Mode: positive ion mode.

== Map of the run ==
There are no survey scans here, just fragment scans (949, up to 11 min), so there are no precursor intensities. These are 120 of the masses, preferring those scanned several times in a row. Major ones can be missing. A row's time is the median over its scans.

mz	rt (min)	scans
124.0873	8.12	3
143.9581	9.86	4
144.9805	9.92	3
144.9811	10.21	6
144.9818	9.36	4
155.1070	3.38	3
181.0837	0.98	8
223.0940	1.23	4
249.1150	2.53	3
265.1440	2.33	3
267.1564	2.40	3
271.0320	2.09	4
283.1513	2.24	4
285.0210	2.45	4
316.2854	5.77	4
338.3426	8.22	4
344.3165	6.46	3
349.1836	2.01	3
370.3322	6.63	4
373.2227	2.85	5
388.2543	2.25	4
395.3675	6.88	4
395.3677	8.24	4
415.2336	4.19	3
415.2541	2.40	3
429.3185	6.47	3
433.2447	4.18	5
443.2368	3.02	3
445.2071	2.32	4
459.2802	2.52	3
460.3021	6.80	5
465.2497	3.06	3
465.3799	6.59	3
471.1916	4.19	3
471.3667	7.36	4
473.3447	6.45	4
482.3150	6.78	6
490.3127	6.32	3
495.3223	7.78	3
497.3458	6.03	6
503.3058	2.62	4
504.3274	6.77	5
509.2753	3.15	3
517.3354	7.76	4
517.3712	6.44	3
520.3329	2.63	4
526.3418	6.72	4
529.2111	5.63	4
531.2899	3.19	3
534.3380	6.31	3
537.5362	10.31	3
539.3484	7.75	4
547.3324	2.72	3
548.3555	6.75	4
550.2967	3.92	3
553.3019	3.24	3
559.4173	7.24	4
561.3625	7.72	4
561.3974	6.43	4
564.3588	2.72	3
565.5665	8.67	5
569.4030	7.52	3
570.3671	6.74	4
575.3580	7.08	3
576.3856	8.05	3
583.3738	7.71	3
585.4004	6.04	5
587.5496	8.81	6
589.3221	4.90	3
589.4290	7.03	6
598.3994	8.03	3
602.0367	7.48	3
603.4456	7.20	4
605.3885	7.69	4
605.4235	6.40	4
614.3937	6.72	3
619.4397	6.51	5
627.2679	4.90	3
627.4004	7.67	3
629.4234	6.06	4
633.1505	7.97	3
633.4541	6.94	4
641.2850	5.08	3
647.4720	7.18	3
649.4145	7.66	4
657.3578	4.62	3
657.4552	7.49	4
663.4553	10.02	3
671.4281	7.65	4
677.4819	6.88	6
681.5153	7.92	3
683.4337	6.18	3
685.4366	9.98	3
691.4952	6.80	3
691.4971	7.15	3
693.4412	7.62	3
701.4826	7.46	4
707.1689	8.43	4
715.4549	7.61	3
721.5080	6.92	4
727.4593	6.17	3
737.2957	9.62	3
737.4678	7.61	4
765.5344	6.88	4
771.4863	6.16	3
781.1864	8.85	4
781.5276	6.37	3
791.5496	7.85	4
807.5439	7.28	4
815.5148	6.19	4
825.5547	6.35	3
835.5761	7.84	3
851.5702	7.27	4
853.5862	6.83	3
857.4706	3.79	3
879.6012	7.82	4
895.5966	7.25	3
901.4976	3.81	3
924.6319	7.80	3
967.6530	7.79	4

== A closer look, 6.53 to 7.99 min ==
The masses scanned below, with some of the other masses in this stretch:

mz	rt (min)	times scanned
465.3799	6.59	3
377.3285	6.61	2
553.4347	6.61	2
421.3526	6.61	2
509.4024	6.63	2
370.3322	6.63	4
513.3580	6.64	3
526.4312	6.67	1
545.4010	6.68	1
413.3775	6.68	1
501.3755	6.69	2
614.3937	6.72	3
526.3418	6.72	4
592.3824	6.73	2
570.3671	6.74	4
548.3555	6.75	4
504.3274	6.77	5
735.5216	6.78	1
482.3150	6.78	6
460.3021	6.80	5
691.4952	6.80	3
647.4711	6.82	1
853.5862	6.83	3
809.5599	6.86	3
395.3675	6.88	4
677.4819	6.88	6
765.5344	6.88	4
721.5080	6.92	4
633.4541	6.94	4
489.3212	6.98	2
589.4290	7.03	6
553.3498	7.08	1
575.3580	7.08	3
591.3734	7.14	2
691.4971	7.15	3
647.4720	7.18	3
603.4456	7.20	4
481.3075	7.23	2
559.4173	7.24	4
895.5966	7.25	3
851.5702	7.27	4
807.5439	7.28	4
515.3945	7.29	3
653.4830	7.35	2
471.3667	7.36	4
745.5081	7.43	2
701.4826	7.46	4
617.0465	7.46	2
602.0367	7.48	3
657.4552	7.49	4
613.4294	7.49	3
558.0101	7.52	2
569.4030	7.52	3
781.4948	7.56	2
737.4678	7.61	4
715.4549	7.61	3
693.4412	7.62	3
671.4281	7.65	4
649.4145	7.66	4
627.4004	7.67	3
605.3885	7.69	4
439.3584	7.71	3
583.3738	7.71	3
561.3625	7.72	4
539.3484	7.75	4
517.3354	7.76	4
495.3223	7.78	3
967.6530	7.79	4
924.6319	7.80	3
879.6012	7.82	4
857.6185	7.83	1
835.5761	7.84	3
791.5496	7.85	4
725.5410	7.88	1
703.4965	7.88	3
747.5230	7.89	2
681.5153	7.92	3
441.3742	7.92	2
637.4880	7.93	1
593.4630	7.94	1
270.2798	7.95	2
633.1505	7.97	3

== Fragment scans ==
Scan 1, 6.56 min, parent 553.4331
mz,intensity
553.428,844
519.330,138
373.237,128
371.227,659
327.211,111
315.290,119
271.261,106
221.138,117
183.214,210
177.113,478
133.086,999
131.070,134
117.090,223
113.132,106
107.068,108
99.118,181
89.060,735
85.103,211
Ion formula probably C29H61O9+. A better scan would help confirm this. (p = 0.70).
Assigned peaks:
553.428 = precursor
371.227 = C16H35O9+
315.290 = C19H39O3+
221.138 = C10H21O5+
133.086 = C6H13O3+
131.070 = C6H11O3+
117.090 = C6H13O2+
113.132 = C8H17+
89.060 = C4H9O2+

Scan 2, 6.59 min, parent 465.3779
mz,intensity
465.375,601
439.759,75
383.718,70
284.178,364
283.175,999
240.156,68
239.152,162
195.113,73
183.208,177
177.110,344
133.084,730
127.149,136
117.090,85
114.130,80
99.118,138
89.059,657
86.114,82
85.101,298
Ion formula probably C25H53O7+. A better scan would help confirm this.

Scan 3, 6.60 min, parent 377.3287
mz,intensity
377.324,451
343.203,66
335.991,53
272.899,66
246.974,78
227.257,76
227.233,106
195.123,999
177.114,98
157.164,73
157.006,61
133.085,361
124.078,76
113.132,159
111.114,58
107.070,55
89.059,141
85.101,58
Low-mass fragments fit 113.132 C8H17+, 107.070 C4H11O3+, 85.101 C6H13+. No confident formula. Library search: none.

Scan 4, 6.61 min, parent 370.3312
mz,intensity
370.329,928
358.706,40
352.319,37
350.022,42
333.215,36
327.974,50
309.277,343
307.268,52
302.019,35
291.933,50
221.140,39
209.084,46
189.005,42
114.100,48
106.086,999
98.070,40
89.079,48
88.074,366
The ion is C22H44NO3+. A better scan would help confirm this. (p = 0.94).
Assigned peaks:
370.329 = precursor
309.277 = C20H37O2+
106.086 = C4H12NO2+

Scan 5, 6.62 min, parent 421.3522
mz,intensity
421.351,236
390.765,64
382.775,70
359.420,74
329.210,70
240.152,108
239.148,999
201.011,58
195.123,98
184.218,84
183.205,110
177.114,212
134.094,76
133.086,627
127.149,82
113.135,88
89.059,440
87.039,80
C23H49O6+; most likely C23H48O6 as [M+H]+. No structure assigned. A better scan would help confirm this. (p = 0.78).
Possible structures for C23H48O6 [M+H]+ (probability):
2-[2-[2-[2-(2-tridecoxyethoxy)ethoxy]ethoxy]ethoxy]ethanol, CCCCCCCCCCCCCOCCOCCOCCOCCOCCO, p=34%
CCCCCCCOCCOCCOCCOCCOCCOCCCCCC, p=3%
CCCCCCCCOCCOCCOCCOCCOCCOCCCCC, p=3%
CCCCCCCCC(CCCC)OCCOCCOCCOCCOCCO, p=3%
something else, p=57%
Assigned peaks:
421.351 = precursor
239.148 = C10H23O6+
195.123 = C8H19O5+
127.149 = C9H19+

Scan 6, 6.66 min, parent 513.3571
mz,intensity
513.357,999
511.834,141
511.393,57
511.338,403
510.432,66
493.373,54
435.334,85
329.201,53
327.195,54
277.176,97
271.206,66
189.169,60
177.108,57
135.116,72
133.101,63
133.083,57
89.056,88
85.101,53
Ion formula probably C32H49O5+.

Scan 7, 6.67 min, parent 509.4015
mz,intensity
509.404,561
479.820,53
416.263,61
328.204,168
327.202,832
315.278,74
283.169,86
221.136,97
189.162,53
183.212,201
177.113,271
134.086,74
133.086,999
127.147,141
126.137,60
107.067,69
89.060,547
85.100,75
Low-mass fragments fit 133.086 C6H13O3+, 127.147 C9H19+, 89.060 C4H9O2+. Commonly read as 133.086 (polyethylene glycol unit), 89.060 (polyethylene glycol unit), though other structures fit. No confident formula. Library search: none.

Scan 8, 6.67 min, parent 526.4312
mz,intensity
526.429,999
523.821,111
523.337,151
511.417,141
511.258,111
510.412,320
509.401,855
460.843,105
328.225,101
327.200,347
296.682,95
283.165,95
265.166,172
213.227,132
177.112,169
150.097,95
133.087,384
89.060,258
The ion is C27H60NO8+. A better scan would help confirm this.

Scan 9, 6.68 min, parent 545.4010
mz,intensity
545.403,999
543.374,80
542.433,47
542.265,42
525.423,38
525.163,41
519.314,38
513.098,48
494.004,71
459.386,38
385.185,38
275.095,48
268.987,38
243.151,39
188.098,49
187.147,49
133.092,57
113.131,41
Ion formula probably C28H58NaO8+. A better scan would help confirm this.

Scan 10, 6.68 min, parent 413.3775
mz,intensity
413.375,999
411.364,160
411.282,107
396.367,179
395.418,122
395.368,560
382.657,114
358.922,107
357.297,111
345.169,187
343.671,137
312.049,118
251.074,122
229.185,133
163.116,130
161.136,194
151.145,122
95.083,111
Ion formula probably C29H49O+.

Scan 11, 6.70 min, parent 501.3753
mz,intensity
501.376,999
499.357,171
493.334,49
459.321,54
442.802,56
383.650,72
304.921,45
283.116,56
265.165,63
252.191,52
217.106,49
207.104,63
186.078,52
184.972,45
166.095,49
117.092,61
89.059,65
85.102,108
Ion formula probably C26H54NaO7+. A better scan would help confirm this.

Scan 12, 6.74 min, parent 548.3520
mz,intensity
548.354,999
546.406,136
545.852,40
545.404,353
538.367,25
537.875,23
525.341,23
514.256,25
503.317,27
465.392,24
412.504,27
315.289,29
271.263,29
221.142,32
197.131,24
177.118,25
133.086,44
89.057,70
Low-mass fragments fit 133.086 C6H13O3+. No confident formula. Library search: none.

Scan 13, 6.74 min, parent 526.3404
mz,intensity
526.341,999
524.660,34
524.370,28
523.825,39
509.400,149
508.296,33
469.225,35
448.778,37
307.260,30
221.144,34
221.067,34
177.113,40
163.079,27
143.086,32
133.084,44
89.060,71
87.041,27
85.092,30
Low-mass fragments fit 143.086 C11H11+, 89.060 C4H9O2+. Commonly read as 89.060 (polyethylene glycol unit), though other structures fit. No confident formula. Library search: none.

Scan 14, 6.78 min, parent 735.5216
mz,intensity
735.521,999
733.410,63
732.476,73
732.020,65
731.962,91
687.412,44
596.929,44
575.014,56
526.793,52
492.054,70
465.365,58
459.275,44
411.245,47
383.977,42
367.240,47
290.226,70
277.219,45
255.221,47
Ion formula probably C37H76NaO12+. Another ion of the same compound would help confirm this.

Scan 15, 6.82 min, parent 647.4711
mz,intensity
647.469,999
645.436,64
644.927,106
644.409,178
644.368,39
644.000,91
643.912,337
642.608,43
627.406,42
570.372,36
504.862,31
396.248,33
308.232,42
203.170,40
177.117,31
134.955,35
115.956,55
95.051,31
No confident formula. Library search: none.

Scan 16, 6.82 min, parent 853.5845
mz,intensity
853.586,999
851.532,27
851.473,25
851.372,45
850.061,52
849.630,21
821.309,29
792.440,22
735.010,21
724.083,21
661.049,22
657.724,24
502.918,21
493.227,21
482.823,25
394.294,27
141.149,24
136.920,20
Ion formula probably C42H86NaO15+. Another ion of the same compound would help confirm this.

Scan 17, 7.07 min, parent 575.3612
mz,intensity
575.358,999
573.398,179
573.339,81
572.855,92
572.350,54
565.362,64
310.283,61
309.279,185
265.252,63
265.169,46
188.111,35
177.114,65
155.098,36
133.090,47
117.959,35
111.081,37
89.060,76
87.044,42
Low-mass fragments fit 89.060 C4H9O2+, 87.044 C4H7O2+. Commonly read as 89.060 (polyethylene glycol unit), though other structures fit. No confident formula. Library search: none.

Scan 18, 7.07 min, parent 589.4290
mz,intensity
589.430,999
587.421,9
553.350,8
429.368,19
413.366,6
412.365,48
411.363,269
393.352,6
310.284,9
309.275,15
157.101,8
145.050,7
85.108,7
Ion formula probably C30H62NaO9+. Another ion of the same compound would help confirm this.

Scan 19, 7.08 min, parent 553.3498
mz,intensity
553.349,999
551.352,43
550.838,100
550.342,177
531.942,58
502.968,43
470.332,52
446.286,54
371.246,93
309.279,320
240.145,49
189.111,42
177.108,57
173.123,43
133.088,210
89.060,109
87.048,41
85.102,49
Low-mass fragments fit 89.060 C4H9O2+, 85.102 C6H13+. Commonly read as 89.060 (polyethylene glycol unit), though other structures fit. No confident formula. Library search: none.

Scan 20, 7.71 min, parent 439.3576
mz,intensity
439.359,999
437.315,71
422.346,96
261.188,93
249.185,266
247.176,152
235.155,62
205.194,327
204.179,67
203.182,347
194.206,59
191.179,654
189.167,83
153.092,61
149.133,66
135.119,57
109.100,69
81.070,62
The ion is C30H47O2+. (p = 0.99).
Possible structures for C30H48O3 [M+H-H2O]+ (probability):
Maprounic acid b805169k075, CC1CCC2(C)CCC3(C)C(=CCC4C5(C)CCC(O)C(C)(C)C5CCC43C)C2C1C(=O)O, p=15%
Dulcioic acid, CC1C(C(=O)O)CCC2(C)CCC3(C)C(=CCC4C5(C)CCC(O)C(C)(C)C5CCC43C)C12, p=8%
Ursolic acid (Malol), CC1CC(C(=O)O)C2CCC3(C)C(=CCC4C5(C)CCC(O)C(C)(C)C5CCC43C)C2C1C, p=5%
something else, p=72%
Assigned peaks:
439.359 = precursor
249.185 = C16H25O2+
205.194 = C15H25+
191.179 = C14H23+
109.100 = C8H13+
81.070 = C6H9+

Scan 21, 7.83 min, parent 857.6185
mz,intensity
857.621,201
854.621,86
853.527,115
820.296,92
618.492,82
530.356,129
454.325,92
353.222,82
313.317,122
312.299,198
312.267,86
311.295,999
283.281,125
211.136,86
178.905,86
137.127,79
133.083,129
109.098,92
Ion formula probably C44H89O15+. A better scan would help confirm this. (p = 0.72).
Possible structures for C44H88O15 [M+H]+ (probability):
CCCCCCCCCCCCCCCCCC(=O)OCCOCCOCCOCCOCCOCCOCCOCCOCCOCCOCCOCCOCCO (in silico), p=12%
something else, p=88%
Assigned peaks:
857.621 = precursor
311.295 = C20H39O2+

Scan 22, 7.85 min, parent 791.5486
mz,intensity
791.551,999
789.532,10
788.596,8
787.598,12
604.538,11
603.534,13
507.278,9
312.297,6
The ion is C40H80NaO13+. Another ion of the same compound would help confirm this.

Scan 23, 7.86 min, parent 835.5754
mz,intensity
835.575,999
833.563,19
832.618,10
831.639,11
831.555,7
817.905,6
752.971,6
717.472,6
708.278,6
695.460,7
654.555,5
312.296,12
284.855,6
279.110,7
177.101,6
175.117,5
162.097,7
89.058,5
Ion formula probably C42H84NaO14+. Another ion of the same compound would help confirm this.

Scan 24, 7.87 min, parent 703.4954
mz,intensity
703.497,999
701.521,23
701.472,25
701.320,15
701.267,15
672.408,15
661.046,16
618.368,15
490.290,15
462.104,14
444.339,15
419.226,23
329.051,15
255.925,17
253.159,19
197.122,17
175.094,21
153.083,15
Ion formula probably C36H72NaO11+. A better scan would help confirm this.

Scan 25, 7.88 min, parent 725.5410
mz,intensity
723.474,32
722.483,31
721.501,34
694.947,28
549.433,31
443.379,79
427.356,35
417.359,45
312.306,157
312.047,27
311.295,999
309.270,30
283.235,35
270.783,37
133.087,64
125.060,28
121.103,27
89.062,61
Ion formula probably C38H77O12+. (p = 0.76).
Possible structures for C38H76O12 [M+H]+ (probability):
CCCCCCCCCCCCCCCCCC(=O)OCCOCCOCCOCCOCCOCCOCCOCCOCCOCCO, p=10%
something else, p=90%
Assigned peaks:
311.295 = C20H39O2+

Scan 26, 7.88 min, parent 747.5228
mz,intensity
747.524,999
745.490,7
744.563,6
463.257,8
Ion formula probably C38H76NaO12+. A better scan would help confirm this.

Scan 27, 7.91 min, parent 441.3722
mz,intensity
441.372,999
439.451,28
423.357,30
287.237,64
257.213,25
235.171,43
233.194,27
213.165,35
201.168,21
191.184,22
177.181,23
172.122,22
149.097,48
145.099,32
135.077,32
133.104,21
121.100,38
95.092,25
The ion is C30H49O2+.

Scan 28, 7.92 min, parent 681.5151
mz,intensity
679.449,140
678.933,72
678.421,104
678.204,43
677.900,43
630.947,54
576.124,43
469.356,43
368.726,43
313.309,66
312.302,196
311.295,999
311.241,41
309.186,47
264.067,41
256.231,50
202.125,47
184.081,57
C36H73O11+; most likely C36H72O11 as [M+H]+. No structure assigned. (p = 0.74).
Possible structures for C36H72O11 [M+H]+ (probability):
CCCCCCCCCCCCCCCCCC(=O)OCCOCCOCCOCCOCCOCCOCCOCCOCCO, p=39%
something else, p=61%
Assigned peaks:
313.309 = C20H41O2+
311.295 = C20H39O2+

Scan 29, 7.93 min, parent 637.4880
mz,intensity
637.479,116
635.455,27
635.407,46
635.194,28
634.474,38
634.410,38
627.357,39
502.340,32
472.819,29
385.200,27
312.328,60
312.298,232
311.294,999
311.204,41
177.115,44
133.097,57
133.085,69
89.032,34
Ion formula probably C34H69O10+. A better scan would help confirm this. (p = 0.72).
Possible structures for C34H68O10 [M+H]+ (probability):
CCCCCCCCCCCCCCCCCC(=O)OCCOCCOCCOCCOCCOCCOCCOCCO, p=25%
CC(C)CCCCCCCCCCCCCCC(=O)OCCOCCOCCOCCOCCOCCOCCOCCO, p=3%
something else, p=72%
Assigned peaks:
311.294 = C20H39O2+

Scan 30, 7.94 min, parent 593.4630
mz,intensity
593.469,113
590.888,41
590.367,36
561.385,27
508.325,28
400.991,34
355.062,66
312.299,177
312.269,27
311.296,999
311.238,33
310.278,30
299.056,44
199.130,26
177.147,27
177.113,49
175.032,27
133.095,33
The ion is C32H65O9+. A better scan would help confirm this.

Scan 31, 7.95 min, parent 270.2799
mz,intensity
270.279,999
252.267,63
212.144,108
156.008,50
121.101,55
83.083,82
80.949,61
Ion formula probably C17H36NO+. A better scan would help confirm this.

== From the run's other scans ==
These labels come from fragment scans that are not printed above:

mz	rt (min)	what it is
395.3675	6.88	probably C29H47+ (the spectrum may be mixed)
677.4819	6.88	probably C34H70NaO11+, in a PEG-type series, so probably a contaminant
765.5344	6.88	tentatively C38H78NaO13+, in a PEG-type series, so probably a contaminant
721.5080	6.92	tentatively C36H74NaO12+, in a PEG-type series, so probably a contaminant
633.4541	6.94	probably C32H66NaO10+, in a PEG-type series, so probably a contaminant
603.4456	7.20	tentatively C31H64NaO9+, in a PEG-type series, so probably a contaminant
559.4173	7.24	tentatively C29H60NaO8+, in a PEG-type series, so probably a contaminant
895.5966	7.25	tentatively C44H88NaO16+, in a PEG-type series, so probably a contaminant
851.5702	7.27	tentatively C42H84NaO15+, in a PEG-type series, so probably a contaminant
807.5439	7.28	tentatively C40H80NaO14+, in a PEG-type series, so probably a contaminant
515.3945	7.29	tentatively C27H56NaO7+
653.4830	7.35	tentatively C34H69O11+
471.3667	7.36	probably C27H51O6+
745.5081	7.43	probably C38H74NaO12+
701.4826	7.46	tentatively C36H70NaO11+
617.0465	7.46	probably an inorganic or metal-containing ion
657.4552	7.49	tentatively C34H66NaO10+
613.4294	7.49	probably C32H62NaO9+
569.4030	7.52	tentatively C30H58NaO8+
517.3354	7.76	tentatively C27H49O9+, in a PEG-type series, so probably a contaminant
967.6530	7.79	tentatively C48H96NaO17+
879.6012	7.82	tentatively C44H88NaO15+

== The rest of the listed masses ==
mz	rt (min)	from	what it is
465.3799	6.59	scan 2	tentatively C25H53O7+
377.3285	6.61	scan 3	unlabelled
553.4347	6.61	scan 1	tentatively C29H61O9+
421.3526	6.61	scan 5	probably C23H48O6 [M+H]+
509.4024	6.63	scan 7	unlabelled
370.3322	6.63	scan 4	probably C22H44NO3+
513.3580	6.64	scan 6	tentatively C32H49O5+
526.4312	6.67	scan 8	probably C27H60NO8+
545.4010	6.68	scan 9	tentatively C28H58NaO8+, in a PEG-type series, so probably a contaminant
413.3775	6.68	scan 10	tentatively C29H49O+
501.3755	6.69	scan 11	tentatively C26H54NaO7+, in a PEG-type series, so probably a contaminant
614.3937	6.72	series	likely an ethoxylated polymer, in a series with steps of C2H4O
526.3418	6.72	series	likely an ethoxylated polymer, in a series with steps of C2H4O
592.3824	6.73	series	likely an ethoxylated polymer, in a series with steps of C2H4O
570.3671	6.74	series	likely an ethoxylated polymer, in a series with steps of C2H4O
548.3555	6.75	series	likely an ethoxylated polymer, in a series with steps of C2H4O
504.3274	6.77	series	likely an ethoxylated polymer, in a series with steps of C2H4O
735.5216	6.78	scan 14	tentatively C37H76NaO12+, in a PEG-type series, so probably a contaminant
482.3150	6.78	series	likely an ethoxylated polymer, in a series with steps of C2H4O
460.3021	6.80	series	likely an ethoxylated polymer, in a series with steps of C2H4O
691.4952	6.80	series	likely an ethoxylated polymer, in a series with steps of C2H4O
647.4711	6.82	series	likely an ethoxylated polymer, in a series with steps of C2H4O
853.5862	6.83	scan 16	tentatively C42H86NaO15+, in a PEG-type series, so probably a contaminant
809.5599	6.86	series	likely an ethoxylated polymer, in a series with steps of C2H4O
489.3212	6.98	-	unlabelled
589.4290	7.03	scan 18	tentatively C30H62NaO9+, in a PEG-type series, so probably a contaminant
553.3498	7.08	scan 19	unlabelled
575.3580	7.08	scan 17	unlabelled
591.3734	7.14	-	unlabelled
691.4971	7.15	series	likely an ethoxylated polymer, in a series with steps of C2H4O
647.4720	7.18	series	likely an ethoxylated polymer, in a series with steps of C2H4O
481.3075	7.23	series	likely an ethoxylated polymer, in a series with steps of C2H4O
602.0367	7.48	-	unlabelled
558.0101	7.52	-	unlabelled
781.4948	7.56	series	likely an ethoxylated polymer, in a series with steps of C2H4O
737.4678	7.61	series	likely an ethoxylated polymer, in a series with steps of C2H4O
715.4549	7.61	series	likely an ethoxylated polymer, in a series with steps of C2H4O
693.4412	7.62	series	likely an ethoxylated polymer, in a series with steps of C2H4O
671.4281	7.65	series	likely an ethoxylated polymer, in a series with steps of C2H4O
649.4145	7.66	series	likely an ethoxylated polymer, in a series with steps of C2H4O
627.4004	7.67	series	likely an ethoxylated polymer, in a series with steps of C2H4O
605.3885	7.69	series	likely an ethoxylated polymer, in a series with steps of C2H4O
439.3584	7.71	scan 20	C30H47O2+
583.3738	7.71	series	likely an ethoxylated polymer, in a series with steps of C2H4O
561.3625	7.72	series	likely an ethoxylated polymer, in a series with steps of C2H4O
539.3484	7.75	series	likely an ethoxylated polymer, in a series with steps of C2H4O
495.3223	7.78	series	likely an ethoxylated polymer, in a series with steps of C2H4O
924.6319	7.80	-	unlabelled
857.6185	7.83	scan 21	tentatively C44H89O15+
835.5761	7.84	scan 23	tentatively C42H84NaO14+
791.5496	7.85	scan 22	probably C40H80NaO13+
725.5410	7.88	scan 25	tentatively C38H77O12+
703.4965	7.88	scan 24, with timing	probably [M+Na]+ of the molecule that gives 681.5153 (C36H72O11)
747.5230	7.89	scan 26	tentatively C38H76NaO12+
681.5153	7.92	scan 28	probably C36H72O11 [M+H]+
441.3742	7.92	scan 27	probably C30H49O2+
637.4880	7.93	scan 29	tentatively C34H69O10+
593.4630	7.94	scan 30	probably C32H65O9+
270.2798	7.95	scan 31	tentatively C17H36NO+
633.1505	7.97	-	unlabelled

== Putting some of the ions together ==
- At 7.92 min, 2 masses probably come from one molecule, C36H72O11: 681.5153 [M+H]+ and 703.4965 [M+Na]+.